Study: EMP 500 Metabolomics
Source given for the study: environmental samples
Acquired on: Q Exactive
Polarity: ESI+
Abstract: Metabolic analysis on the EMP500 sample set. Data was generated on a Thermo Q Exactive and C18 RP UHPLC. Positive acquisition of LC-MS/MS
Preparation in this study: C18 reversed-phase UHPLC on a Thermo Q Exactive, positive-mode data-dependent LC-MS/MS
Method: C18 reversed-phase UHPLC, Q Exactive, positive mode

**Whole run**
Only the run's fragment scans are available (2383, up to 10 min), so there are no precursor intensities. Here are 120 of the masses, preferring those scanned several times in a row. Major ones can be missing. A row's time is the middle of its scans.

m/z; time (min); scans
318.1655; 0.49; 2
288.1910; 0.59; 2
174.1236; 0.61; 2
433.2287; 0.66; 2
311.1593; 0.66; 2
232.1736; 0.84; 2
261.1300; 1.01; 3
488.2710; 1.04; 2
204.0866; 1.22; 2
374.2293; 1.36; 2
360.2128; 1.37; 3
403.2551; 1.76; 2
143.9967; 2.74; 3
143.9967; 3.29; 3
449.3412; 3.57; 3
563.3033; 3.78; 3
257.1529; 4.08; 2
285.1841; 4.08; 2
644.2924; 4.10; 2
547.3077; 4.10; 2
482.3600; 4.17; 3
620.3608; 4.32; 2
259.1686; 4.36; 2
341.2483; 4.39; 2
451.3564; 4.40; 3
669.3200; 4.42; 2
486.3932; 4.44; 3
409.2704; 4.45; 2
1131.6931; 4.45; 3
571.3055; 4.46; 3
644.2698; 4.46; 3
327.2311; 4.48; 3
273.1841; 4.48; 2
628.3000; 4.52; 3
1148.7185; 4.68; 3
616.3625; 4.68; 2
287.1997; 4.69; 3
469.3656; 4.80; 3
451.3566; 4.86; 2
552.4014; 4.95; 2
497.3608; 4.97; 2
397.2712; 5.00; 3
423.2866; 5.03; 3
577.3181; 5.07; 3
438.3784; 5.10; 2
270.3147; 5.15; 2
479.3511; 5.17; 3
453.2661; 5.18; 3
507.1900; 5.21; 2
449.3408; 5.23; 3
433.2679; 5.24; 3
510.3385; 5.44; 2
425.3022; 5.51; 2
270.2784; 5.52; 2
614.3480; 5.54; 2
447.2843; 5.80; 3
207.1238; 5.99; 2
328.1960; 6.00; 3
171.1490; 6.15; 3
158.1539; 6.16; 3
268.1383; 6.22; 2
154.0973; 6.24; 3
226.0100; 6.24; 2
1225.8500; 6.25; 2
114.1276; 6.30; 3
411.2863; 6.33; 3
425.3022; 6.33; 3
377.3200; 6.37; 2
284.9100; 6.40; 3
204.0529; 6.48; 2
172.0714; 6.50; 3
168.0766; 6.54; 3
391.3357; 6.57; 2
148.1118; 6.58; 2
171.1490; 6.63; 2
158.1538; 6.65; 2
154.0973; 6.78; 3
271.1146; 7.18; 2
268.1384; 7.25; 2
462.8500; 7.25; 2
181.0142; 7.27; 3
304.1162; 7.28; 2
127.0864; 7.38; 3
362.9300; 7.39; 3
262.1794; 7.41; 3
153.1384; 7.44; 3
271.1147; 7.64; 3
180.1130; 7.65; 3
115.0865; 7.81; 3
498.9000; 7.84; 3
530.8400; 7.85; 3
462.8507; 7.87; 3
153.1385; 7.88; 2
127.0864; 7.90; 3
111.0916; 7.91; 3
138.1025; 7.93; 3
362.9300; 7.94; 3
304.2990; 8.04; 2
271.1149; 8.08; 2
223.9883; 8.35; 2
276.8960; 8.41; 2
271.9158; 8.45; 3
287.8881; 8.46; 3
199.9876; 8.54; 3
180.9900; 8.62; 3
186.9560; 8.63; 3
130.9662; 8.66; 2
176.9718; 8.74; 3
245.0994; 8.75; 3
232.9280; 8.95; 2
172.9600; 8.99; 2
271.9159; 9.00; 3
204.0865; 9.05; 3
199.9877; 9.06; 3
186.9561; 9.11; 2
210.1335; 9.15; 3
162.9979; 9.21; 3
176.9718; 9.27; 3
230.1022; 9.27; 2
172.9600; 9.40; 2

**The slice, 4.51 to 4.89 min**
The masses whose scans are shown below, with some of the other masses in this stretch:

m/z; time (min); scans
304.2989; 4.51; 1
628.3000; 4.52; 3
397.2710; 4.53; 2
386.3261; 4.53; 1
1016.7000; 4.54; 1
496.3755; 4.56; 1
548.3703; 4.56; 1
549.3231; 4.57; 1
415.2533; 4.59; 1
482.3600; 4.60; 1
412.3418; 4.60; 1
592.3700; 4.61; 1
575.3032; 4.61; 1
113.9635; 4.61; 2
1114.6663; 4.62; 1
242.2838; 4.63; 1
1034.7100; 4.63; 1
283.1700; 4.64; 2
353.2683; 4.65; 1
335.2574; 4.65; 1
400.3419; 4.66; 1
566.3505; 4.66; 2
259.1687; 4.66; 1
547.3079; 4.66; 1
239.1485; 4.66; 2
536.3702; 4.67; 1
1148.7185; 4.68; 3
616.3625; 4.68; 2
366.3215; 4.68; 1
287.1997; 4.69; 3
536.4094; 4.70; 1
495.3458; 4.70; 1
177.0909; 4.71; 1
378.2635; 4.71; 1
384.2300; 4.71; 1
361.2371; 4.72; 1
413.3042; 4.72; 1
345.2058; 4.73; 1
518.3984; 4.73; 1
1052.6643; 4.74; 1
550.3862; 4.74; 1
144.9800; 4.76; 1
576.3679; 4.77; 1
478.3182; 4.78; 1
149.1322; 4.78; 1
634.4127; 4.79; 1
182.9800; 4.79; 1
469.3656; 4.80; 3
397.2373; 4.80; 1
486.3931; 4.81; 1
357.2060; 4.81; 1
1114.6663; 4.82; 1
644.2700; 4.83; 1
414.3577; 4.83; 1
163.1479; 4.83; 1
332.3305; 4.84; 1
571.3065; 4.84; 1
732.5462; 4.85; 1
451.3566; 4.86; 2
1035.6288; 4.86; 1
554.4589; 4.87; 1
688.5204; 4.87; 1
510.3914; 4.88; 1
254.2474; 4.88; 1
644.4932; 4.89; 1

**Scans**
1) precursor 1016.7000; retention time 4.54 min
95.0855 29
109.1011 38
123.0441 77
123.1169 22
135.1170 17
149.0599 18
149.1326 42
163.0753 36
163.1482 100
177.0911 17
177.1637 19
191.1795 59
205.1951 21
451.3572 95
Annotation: Small ions: 163.1482 C12H19+, 149.1326 C11H17+, 135.1170 C10H15+, 123.1169 C9H15+, 123.0441 C7H7O2+, 109.1011 C8H13+, 95.0855 C7H11+.

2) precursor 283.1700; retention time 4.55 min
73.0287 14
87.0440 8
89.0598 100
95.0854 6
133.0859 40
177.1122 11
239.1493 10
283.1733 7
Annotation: Small ions: 133.0859 C6H13O3+, 95.0854 C7H11+, 89.0598 C4H9O2+, 87.0440 C4H7O2+, 73.0287 C3H5O2+.

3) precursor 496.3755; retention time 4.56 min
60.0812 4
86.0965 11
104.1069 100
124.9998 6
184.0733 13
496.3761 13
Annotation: Likely the lipid LPC O-17:0 (C25H54NO6P, [M+H]+).
Peak formulas, by exact mass: 60.0812 = C3H10N+ | 86.0965 = C5H12N+ | 104.1069 = C5H14NO+ | 124.9998 = C2H6O4P+ | 184.0733 = C5H15NO4P+ | 496.3761 = C25H55NO6P+ precursor

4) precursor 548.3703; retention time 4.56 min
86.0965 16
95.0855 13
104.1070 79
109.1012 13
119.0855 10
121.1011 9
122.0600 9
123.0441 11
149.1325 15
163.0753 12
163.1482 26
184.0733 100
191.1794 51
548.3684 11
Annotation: LPC 20:2, C28H54NO7P, [M+H]+; lysophosphatidylcholine by its class-specific fragments.
Peak formulas, by exact mass: 86.0965 = C5H12N+ | 95.0855 = C7H11+ | 104.1070 = C5H14NO+ | 109.1012 = C8H13+ | 119.0855 = C9H11+ | 121.1011 = C9H13+ | 122.0600 = C7H8NO+ | 123.0441 = C7H7O2+ | 149.1325 = C11H17+ | 163.0753 = C10H11O2+ | 163.1482 = C12H19+ | 184.0733 = C5H15NO4P+ | 191.1794 = C14H23+ | 548.3684 = C28H55NO7P+ precursor

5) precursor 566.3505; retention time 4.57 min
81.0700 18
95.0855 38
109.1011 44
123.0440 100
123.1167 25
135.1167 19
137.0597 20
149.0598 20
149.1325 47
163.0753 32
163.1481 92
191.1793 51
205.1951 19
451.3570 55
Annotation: C31H52NO6S+; most likely C31H48O6S as [M+NH4]+. No structure assigned. Another ion of the same compound would help confirm this.
Peak formulas, by exact mass: 81.0700 = C6H9+ | 95.0855 = C7H11+ | 109.1011 = C8H13+ | 123.0440 = C7H7O2+ | 123.1167 = C9H15+ | 135.1167 = C10H15+ | 137.0597 = C8H9O2+ | 149.0598 = C9H9O2+ | 149.1325 = C11H17+ | 163.0753 = C10H11O2+ | 163.1481 = C12H19+ | 191.1793 = C14H23+ | 205.1951 = C15H25+

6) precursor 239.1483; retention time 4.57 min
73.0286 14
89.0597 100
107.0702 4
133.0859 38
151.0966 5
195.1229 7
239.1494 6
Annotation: Likely pentaethylene glycol, OCCOCCOCCOCCOCCO (C10H22O6, [M+H]+). Class: Organooxygen compounds.
Peak formulas, by exact mass: 73.0286 = C3H5O2+ | 89.0597 = C4H9O2+ (piece *CCOCCO) | 107.0702 = C4H11O3+ (piece *OCCOCCO) | 133.0859 = C6H13O3+ (piece *CCOCCOCCO) | 151.0966 = C6H15O4+ (piece *OCCOCCOCCO) | 195.1229 = C8H19O5+ loss of C2H4O | 239.1494 = C10H23O6+ precursor
Ranked candidates for C10H22O6 [M+H]+: pentaethylene glycol, OCCOCCOCCOCCOCCO 0.88 | none of these 0.12

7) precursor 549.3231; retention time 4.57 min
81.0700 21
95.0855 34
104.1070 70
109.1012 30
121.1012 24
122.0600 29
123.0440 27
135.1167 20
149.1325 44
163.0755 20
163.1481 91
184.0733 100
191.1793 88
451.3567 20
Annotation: Small ions: 163.1481 C12H19+, 149.1325 C11H17+, 135.1167 C10H15+, 121.1012 C9H13+, 109.1012 C8H13+, 104.1070 C5H14NO+, 95.0855 C7H11+, 81.0700 C6H9+.

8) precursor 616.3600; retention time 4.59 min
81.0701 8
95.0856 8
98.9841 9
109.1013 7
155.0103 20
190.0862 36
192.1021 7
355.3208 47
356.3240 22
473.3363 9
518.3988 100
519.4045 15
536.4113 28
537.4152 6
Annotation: Tentative composition C29H56NNaO9P+. Another ion of the same compound would help confirm this. Much of the strong signal is not assigned to this ion.

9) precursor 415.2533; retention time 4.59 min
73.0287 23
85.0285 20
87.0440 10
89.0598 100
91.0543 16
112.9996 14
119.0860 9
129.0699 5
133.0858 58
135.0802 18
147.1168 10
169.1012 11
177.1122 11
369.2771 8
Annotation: Likely Nonaethylene glycol, OCCOCCOCCOCCOCCOCCOCCOCCOCCO (C18H38O10, [M+H]+).
Peak formulas, by exact mass: 73.0287 = C3H5O2+ | 85.0285 = C4H5O2+ | 87.0440 = C4H7O2+ | 89.0598 = C4H9O2+ (piece *CCOCCO) | 91.0543 = C7H7+ | 119.0860 = C9H11+ | 129.0699 = C10H9+ | 133.0858 = C6H13O3+ (piece *CCOCCOCCO) | 135.0802 = C9H11O+ | 147.1168 = C11H15+ | 169.1012 = C13H13+ | 177.1122 = C8H17O4+ (piece *CCOCCOCCOCCO)
Ranked candidates for C18H38O10 [M+H]+: Nonaethylene glycol, OCCOCCOCCOCCOCCOCCOCCOCCOCCO 0.76 | none of these 0.24

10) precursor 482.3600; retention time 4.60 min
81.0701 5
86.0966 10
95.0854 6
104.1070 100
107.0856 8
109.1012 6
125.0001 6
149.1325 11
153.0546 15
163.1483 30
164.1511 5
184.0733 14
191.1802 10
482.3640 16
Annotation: Likely the lipid LPC O-16:0 (C24H52NO6P, [M+H]+). This scan alone may not settle the call.
Peak formulas, by exact mass: 81.0701 = C6H9+ | 86.0966 = C5H12N+ | 95.0854 = C7H11+ | 104.1070 = C5H14NO+ | 107.0856 = C8H11+ | 109.1012 = C8H13+ | 125.0001 = C2H6O4P+ | 149.1325 = C11H17+ | 153.0546 = C8H9O3+ | 163.1483 = C12H19+ | 184.0733 = C5H15NO4P+ | 191.1802 = C14H23+ | 482.3640 = C24H53NO6P+ precursor

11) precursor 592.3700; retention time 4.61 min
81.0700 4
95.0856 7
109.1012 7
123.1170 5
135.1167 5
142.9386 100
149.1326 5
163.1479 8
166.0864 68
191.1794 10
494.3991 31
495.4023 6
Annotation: The ion is C29H54NO11+. This scan alone may not settle the call. Much of the strong signal is not assigned to this ion.

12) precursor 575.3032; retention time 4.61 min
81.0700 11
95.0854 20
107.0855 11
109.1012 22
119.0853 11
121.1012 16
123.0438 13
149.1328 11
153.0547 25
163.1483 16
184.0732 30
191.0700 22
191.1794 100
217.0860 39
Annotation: Candidate ion formulas, none certain: C32H47O7S+, score 0.50; C28H47O12+, score 0.14. The first would be C32H46O7S as [M+H]+. Under C32H47O7S+: assigned product ions: 217.0860 C13H13O3+, 191.1794 C14H23+, 191.0700 C11H11O3+, 163.1483 C12H19+, 153.0547 C8H9O3+, 149.1328 C11H17+, 123.0438 C7H7O2+, 121.1012 C9H13+, 119.0853 C9H11+, 109.1012 C8H13+, 107.0855 C8H11+, 95.0854 C7H11+, 81.0700 C6H9+.

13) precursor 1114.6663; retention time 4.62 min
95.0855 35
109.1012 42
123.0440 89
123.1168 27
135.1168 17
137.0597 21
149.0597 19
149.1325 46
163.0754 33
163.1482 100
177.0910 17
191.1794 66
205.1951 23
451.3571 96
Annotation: Elutes with scan 5, and the two masses fit one molecule, C31H48O6S, as [M+NH4]+ there and [2M+NH4]+ here. The ion is then C62H100NO12S2+.
Peak formulas, by exact mass: 95.0855 = C7H11+ | 109.1012 = C8H13+ | 123.0440 = C7H7O2+ | 123.1168 = C9H15+ | 135.1168 = C10H15+ | 137.0597 = C8H9O2+ | 149.0597 = C9H9O2+ | 149.1325 = C11H17+ | 163.0754 = C10H11O2+ | 163.1482 = C12H19+ | 177.0910 = C11H13O2+ | 191.1794 = C14H23+ | 205.1951 = C15H25+ | 451.3571 = C31H47O2+

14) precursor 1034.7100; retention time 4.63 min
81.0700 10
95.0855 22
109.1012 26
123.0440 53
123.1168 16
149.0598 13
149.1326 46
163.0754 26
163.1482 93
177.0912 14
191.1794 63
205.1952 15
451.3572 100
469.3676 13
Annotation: Tentative composition C58H100NO14+.
Peak formulas, by exact mass: 81.0700 = C6H9+ | 95.0855 = C7H11+ | 109.1012 = C8H13+ | 123.0440 = C7H7O2+ | 123.1168 = C9H15+ | 149.0598 = C9H9O2+ | 149.1326 = C11H17+ | 163.0754 = C10H11O2+ | 163.1482 = C12H19+ | 177.0912 = C11H13O2+ | 191.1794 = C14H23+ | 205.1952 = C15H25+ | 451.3572 = C31H47O2+ | 469.3676 = C31H49O3+

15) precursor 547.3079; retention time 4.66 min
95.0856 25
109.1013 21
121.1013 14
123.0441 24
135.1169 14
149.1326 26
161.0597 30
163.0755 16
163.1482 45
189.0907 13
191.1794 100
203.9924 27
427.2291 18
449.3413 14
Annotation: C31H47O6S+; most likely C31H46O6S as [M+H]+. No structure assigned. Class: Prenol lipids.
Peak formulas, by exact mass: 95.0856 = C7H11+ | 109.1013 = C8H13+ | 121.1013 = C9H13+ | 123.0441 = C7H7O2+ | 135.1169 = C10H15+ | 149.1326 = C11H17+ | 161.0597 = C10H9O2+ | 163.0755 = C10H11O2+ | 163.1482 = C12H19+ | 189.0907 = C12H13O2+ | 191.1794 = C14H23+ | 427.2291 = C26H35O3S+ | 449.3413 = C31H45O2+ loss of H2O4S
Ranked candidates for C31H46O6S [M+H]+: CC(=CCc1cc(O)ccc1O)CCCC(=COS(=O)(=O)O)CCC1C(C)=CCC2C(C)(C)CCCC12C 0.08 | C=C1CCC2C(C)(C)CCCC2(C)C1CC(OS(=O)(=O)O)=C(C)CCCC(C)=CCc1cc(O)ccc1O 0.03 | none of these 0.89

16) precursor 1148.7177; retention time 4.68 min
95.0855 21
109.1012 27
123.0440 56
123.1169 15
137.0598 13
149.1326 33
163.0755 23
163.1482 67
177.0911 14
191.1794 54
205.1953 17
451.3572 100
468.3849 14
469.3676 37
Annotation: Small ions: 163.1482 C12H19+, 149.1326 C11H17+, 123.1169 C9H15+, 123.0440 C7H7O2+, 109.1012 C8H13+, 95.0855 C7H11+.

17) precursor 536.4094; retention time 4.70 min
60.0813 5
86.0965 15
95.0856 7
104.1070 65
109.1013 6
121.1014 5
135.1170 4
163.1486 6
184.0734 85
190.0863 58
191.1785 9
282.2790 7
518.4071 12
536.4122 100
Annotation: Small ions: 163.1486 C12H19+, 121.1014 C9H13+, 109.1013 C8H13+, 104.1070 C5H14NO+, 95.0856 C7H11+, 86.0965 C5H12N+, 60.0813 C3H10N+.

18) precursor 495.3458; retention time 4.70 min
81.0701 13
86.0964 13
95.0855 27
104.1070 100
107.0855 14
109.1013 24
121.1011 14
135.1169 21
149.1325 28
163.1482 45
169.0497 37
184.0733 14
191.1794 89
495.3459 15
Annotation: Small ions: 163.1482 C12H19+, 149.1325 C11H17+, 135.1169 C10H15+, 121.1011 C9H13+, 109.1013 C8H13+, 107.0855 C8H11+, 104.1070 C5H14NO+, 95.0855 C7H11+, 86.0964 C5H12N+, 81.0701 C6H9+.

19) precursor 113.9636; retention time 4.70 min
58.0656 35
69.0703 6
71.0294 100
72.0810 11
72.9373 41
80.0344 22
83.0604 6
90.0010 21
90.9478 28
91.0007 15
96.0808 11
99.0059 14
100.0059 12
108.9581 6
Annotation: Unassigned.

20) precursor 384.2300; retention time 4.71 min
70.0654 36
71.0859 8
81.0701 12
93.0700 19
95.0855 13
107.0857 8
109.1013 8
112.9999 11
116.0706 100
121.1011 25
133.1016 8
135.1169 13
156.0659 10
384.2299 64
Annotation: Candidate ion formulas, none certain: C19H34N3O3S+, score 0.14. Small ions: 156.0659 C7H10NO3+, 135.1169 C10H15+, 133.1016 C10H13+, 121.1011 C9H13+, 116.0706 C5H10NO2+, 109.1013 C8H13+, 107.0857 C8H11+, 95.0855 C7H11+, 93.0700 C7H9+, 81.0701 C6H9+, 71.0859 C5H11+, 70.0654 C4H8N+.

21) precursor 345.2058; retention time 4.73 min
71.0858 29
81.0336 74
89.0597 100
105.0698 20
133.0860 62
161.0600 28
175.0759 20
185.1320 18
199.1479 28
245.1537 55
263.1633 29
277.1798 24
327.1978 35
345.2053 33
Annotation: C21H29O4+; most likely C21H28O4 as [M+H]+. No structure assigned.
Peak formulas, by exact mass: 71.0858 = C5H11+ | 81.0336 = C5H5O+ | 105.0698 = C8H9+ | 161.0600 = C10H9O2+ | 175.0759 = C11H11O2+ | 185.1320 = C14H17+ | 199.1479 = C15H19+ | 245.1537 = C16H21O2+ | 263.1633 = C16H23O3+ loss of C5H6O | 277.1798 = C17H25O3+ loss of C4H4O | 345.2053 = C21H29O4+ precursor
Ranked candidates for C21H28O4 [M+H]+: CC(=CCCC(C)CC(=O)O)CCCc1coc(Cc2ccoc2)c1 0.25 | CC(=CCCc1cocc1Cc1ccoc1)CCCC(C)CC(=O)O 0.05 | none of these 0.70

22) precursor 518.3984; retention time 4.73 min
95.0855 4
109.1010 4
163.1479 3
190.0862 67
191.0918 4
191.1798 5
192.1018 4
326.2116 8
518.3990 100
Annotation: Candidate ion formulas, none certain: C35H52NO2+, score 0.76. Under C35H52NO2+: assigned ions: 326.2116 C21H28NO2+, 192.1018 C11H14NO2+, 191.1798 C14H23+, 190.0862 C11H12NO2+, 163.1479 C12H19+, 109.1010 C8H13+, 95.0855 C7H11+.

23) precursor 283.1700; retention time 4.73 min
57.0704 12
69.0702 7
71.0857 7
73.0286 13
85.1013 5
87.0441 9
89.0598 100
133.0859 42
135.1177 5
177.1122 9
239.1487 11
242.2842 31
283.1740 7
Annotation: Small ions: 133.0859 C6H13O3+, 89.0598 C4H9O2+, 87.0441 C4H7O2+, 85.1013 C6H13+, 73.0286 C3H5O2+, 71.0857 C5H11+, 69.0702 C5H9+, 57.0704 C4H9+.

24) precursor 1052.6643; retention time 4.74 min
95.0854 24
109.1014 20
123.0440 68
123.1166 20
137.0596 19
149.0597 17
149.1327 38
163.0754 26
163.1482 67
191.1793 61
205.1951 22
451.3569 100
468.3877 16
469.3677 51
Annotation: Small ions: 163.1482 C12H19+, 149.1327 C11H17+, 123.1166 C9H15+, 109.1014 C8H13+, 95.0854 C7H11+.

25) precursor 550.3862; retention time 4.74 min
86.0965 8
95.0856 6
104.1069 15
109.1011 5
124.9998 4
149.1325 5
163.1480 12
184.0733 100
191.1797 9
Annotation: LPC 20:1, C28H56NO7P, [M+H]+; lysophosphatidylcholine by its class-specific fragments. The chain is known only by its carbons and double bonds.
Peak formulas, by exact mass: 86.0965 = C5H12N+ | 95.0856 = C7H11+ | 104.1069 = C5H14NO+ | 109.1011 = C8H13+ | 124.9998 = C2H6O4P+ | 149.1325 = C11H17+ | 163.1480 = C12H19+ | 184.0733 = C5H15NO4P+ | 191.1797 = C14H23+

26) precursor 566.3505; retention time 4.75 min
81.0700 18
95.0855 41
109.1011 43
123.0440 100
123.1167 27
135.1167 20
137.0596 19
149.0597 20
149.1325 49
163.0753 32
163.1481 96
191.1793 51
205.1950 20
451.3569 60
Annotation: Tentative composition C31H52NO6S+. Another ion of the same compound would help confirm this.
Peak formulas, by exact mass: 81.0700 = C6H9+ | 95.0855 = C7H11+ | 109.1011 = C8H13+ | 123.0440 = C7H7O2+ | 123.1167 = C9H15+ | 135.1167 = C10H15+ | 137.0596 = C8H9O2+ | 149.0597 = C9H9O2+ | 149.1325 = C11H17+ | 163.0753 = C10H11O2+ | 163.1481 = C12H19+ | 191.1793 = C14H23+ | 205.1950 = C15H25+

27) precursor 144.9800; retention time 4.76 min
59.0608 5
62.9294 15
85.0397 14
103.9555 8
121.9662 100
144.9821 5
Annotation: Not annotated.

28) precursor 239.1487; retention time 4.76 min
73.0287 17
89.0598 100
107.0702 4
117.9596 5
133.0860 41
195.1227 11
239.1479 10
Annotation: [M+H]+ of C10H22O6; probably pentaethylene glycol, OCCOCCOCCOCCOCCO or a near isomer. Class: Organooxygen compounds.
Peak formulas, by exact mass: 73.0287 = C3H5O2+ | 89.0598 = C4H9O2+ | 107.0702 = C4H11O3+ | 133.0860 = C6H13O3+ | 195.1227 = C8H19O5+ loss of C2H4O | 239.1479 = C10H23O6+ precursor
Ranked candidates for C10H22O6 [M+H]+: pentaethylene glycol, OCCOCCOCCOCCOCCO 0.44 | none of these 0.56

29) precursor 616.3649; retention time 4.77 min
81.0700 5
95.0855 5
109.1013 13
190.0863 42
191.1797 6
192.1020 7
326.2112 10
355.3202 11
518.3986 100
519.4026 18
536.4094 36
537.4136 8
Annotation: Mass differences fit SO3 to 536.4094. Small ions: 109.1013 C8H13+, 95.0855 C7H11+.

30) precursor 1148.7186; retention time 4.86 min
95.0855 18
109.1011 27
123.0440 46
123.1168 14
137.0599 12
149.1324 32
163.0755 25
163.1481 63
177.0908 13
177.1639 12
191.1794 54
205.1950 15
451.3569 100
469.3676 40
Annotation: Small ions: 163.1481 C12H19+, 149.1324 C11H17+, 123.1168 C9H15+, 109.1011 C8H13+, 95.0855 C7H11+.

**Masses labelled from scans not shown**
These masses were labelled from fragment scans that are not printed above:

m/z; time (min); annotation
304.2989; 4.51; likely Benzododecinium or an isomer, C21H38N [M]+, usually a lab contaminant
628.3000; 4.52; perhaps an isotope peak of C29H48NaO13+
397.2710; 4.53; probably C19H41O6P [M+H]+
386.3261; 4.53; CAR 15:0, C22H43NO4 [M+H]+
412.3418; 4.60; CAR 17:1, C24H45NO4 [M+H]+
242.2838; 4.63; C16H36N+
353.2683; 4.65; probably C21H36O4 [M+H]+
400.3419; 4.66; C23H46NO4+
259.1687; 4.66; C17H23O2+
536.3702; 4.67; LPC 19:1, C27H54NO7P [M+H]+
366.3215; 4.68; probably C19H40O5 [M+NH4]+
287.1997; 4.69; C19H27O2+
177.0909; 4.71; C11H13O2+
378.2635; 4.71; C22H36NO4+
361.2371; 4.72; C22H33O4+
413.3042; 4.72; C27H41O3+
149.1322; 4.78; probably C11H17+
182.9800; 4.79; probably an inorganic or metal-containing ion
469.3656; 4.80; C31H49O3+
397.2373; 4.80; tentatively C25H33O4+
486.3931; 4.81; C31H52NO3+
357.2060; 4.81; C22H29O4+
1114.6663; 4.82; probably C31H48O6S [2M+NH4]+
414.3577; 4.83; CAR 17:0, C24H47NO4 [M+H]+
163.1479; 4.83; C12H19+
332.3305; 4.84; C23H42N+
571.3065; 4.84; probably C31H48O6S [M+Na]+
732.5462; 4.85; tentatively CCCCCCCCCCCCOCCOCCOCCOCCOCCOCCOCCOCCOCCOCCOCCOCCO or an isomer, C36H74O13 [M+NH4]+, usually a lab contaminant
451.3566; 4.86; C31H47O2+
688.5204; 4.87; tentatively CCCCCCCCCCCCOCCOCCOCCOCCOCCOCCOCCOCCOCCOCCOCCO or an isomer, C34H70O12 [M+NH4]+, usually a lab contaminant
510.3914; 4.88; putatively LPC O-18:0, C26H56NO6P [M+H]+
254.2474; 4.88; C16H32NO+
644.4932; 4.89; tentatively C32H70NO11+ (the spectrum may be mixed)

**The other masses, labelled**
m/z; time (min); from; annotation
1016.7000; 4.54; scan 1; unlabelled
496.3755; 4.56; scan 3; likely LPC O-17:0, C25H54NO6P [M+H]+
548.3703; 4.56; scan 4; LPC 20:2, C28H54NO7P [M+H]+
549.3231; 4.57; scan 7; unlabelled
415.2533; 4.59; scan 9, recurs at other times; likely Nonaethylene glycol, C18H38O10 [M+H]+, usually a lab contaminant (perhaps background, or a peak's tail)
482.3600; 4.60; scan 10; likely LPC O-16:0, C24H52NO6P [M+H]+
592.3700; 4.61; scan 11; probably C29H54NO11+ (the spectrum may be mixed)
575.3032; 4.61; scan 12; unlabelled
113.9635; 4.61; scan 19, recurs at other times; unlabelled (perhaps background, or a peak's tail)
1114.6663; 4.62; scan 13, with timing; probably [2M+NH4]+ of the molecule that gives 566.3505 (C31H48O6S)
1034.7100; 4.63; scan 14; tentatively C58H100NO14+
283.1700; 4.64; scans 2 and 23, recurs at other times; unlabelled (perhaps background, or a peak's tail)
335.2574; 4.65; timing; probably [M+H-H2O]+ of the molecule that gives 353.2683 (C21H36O4)
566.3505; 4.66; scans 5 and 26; probably C31H48O6S [M+NH4]+
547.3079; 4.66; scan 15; probably C31H46O6S [M+H]+
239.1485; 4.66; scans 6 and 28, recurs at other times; likely pentaethylene glycol, C10H22O6 [M+H]+, usually a lab contaminant (perhaps background, or a peak's tail)
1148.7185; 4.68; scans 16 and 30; unlabelled
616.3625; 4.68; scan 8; tentatively C29H56NNaO9P+ (the spectrum may be mixed)
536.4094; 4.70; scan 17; unlabelled
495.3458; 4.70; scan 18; unlabelled
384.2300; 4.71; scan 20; unlabelled
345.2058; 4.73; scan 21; probably C21H28O4 [M+H]+
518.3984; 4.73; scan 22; unlabelled
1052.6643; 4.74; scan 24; unlabelled
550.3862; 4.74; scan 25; LPC 20:1, C28H56NO7P [M+H]+
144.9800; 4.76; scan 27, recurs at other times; unlabelled (perhaps background, or a peak's tail)
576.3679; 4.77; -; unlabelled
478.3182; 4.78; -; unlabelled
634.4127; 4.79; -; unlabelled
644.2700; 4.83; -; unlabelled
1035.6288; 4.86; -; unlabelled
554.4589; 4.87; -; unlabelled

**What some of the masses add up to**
- At 4.65 min, 2 masses probably come from one molecule, C21H36O4: 353.2683 [M+H]+ and 335.2574 [M+H-H2O]+.
- At 4.66 min, 2 masses probably come from one molecule, C31H48O6S: 566.3505 [M+NH4]+ and 1114.6663 [2M+NH4]+.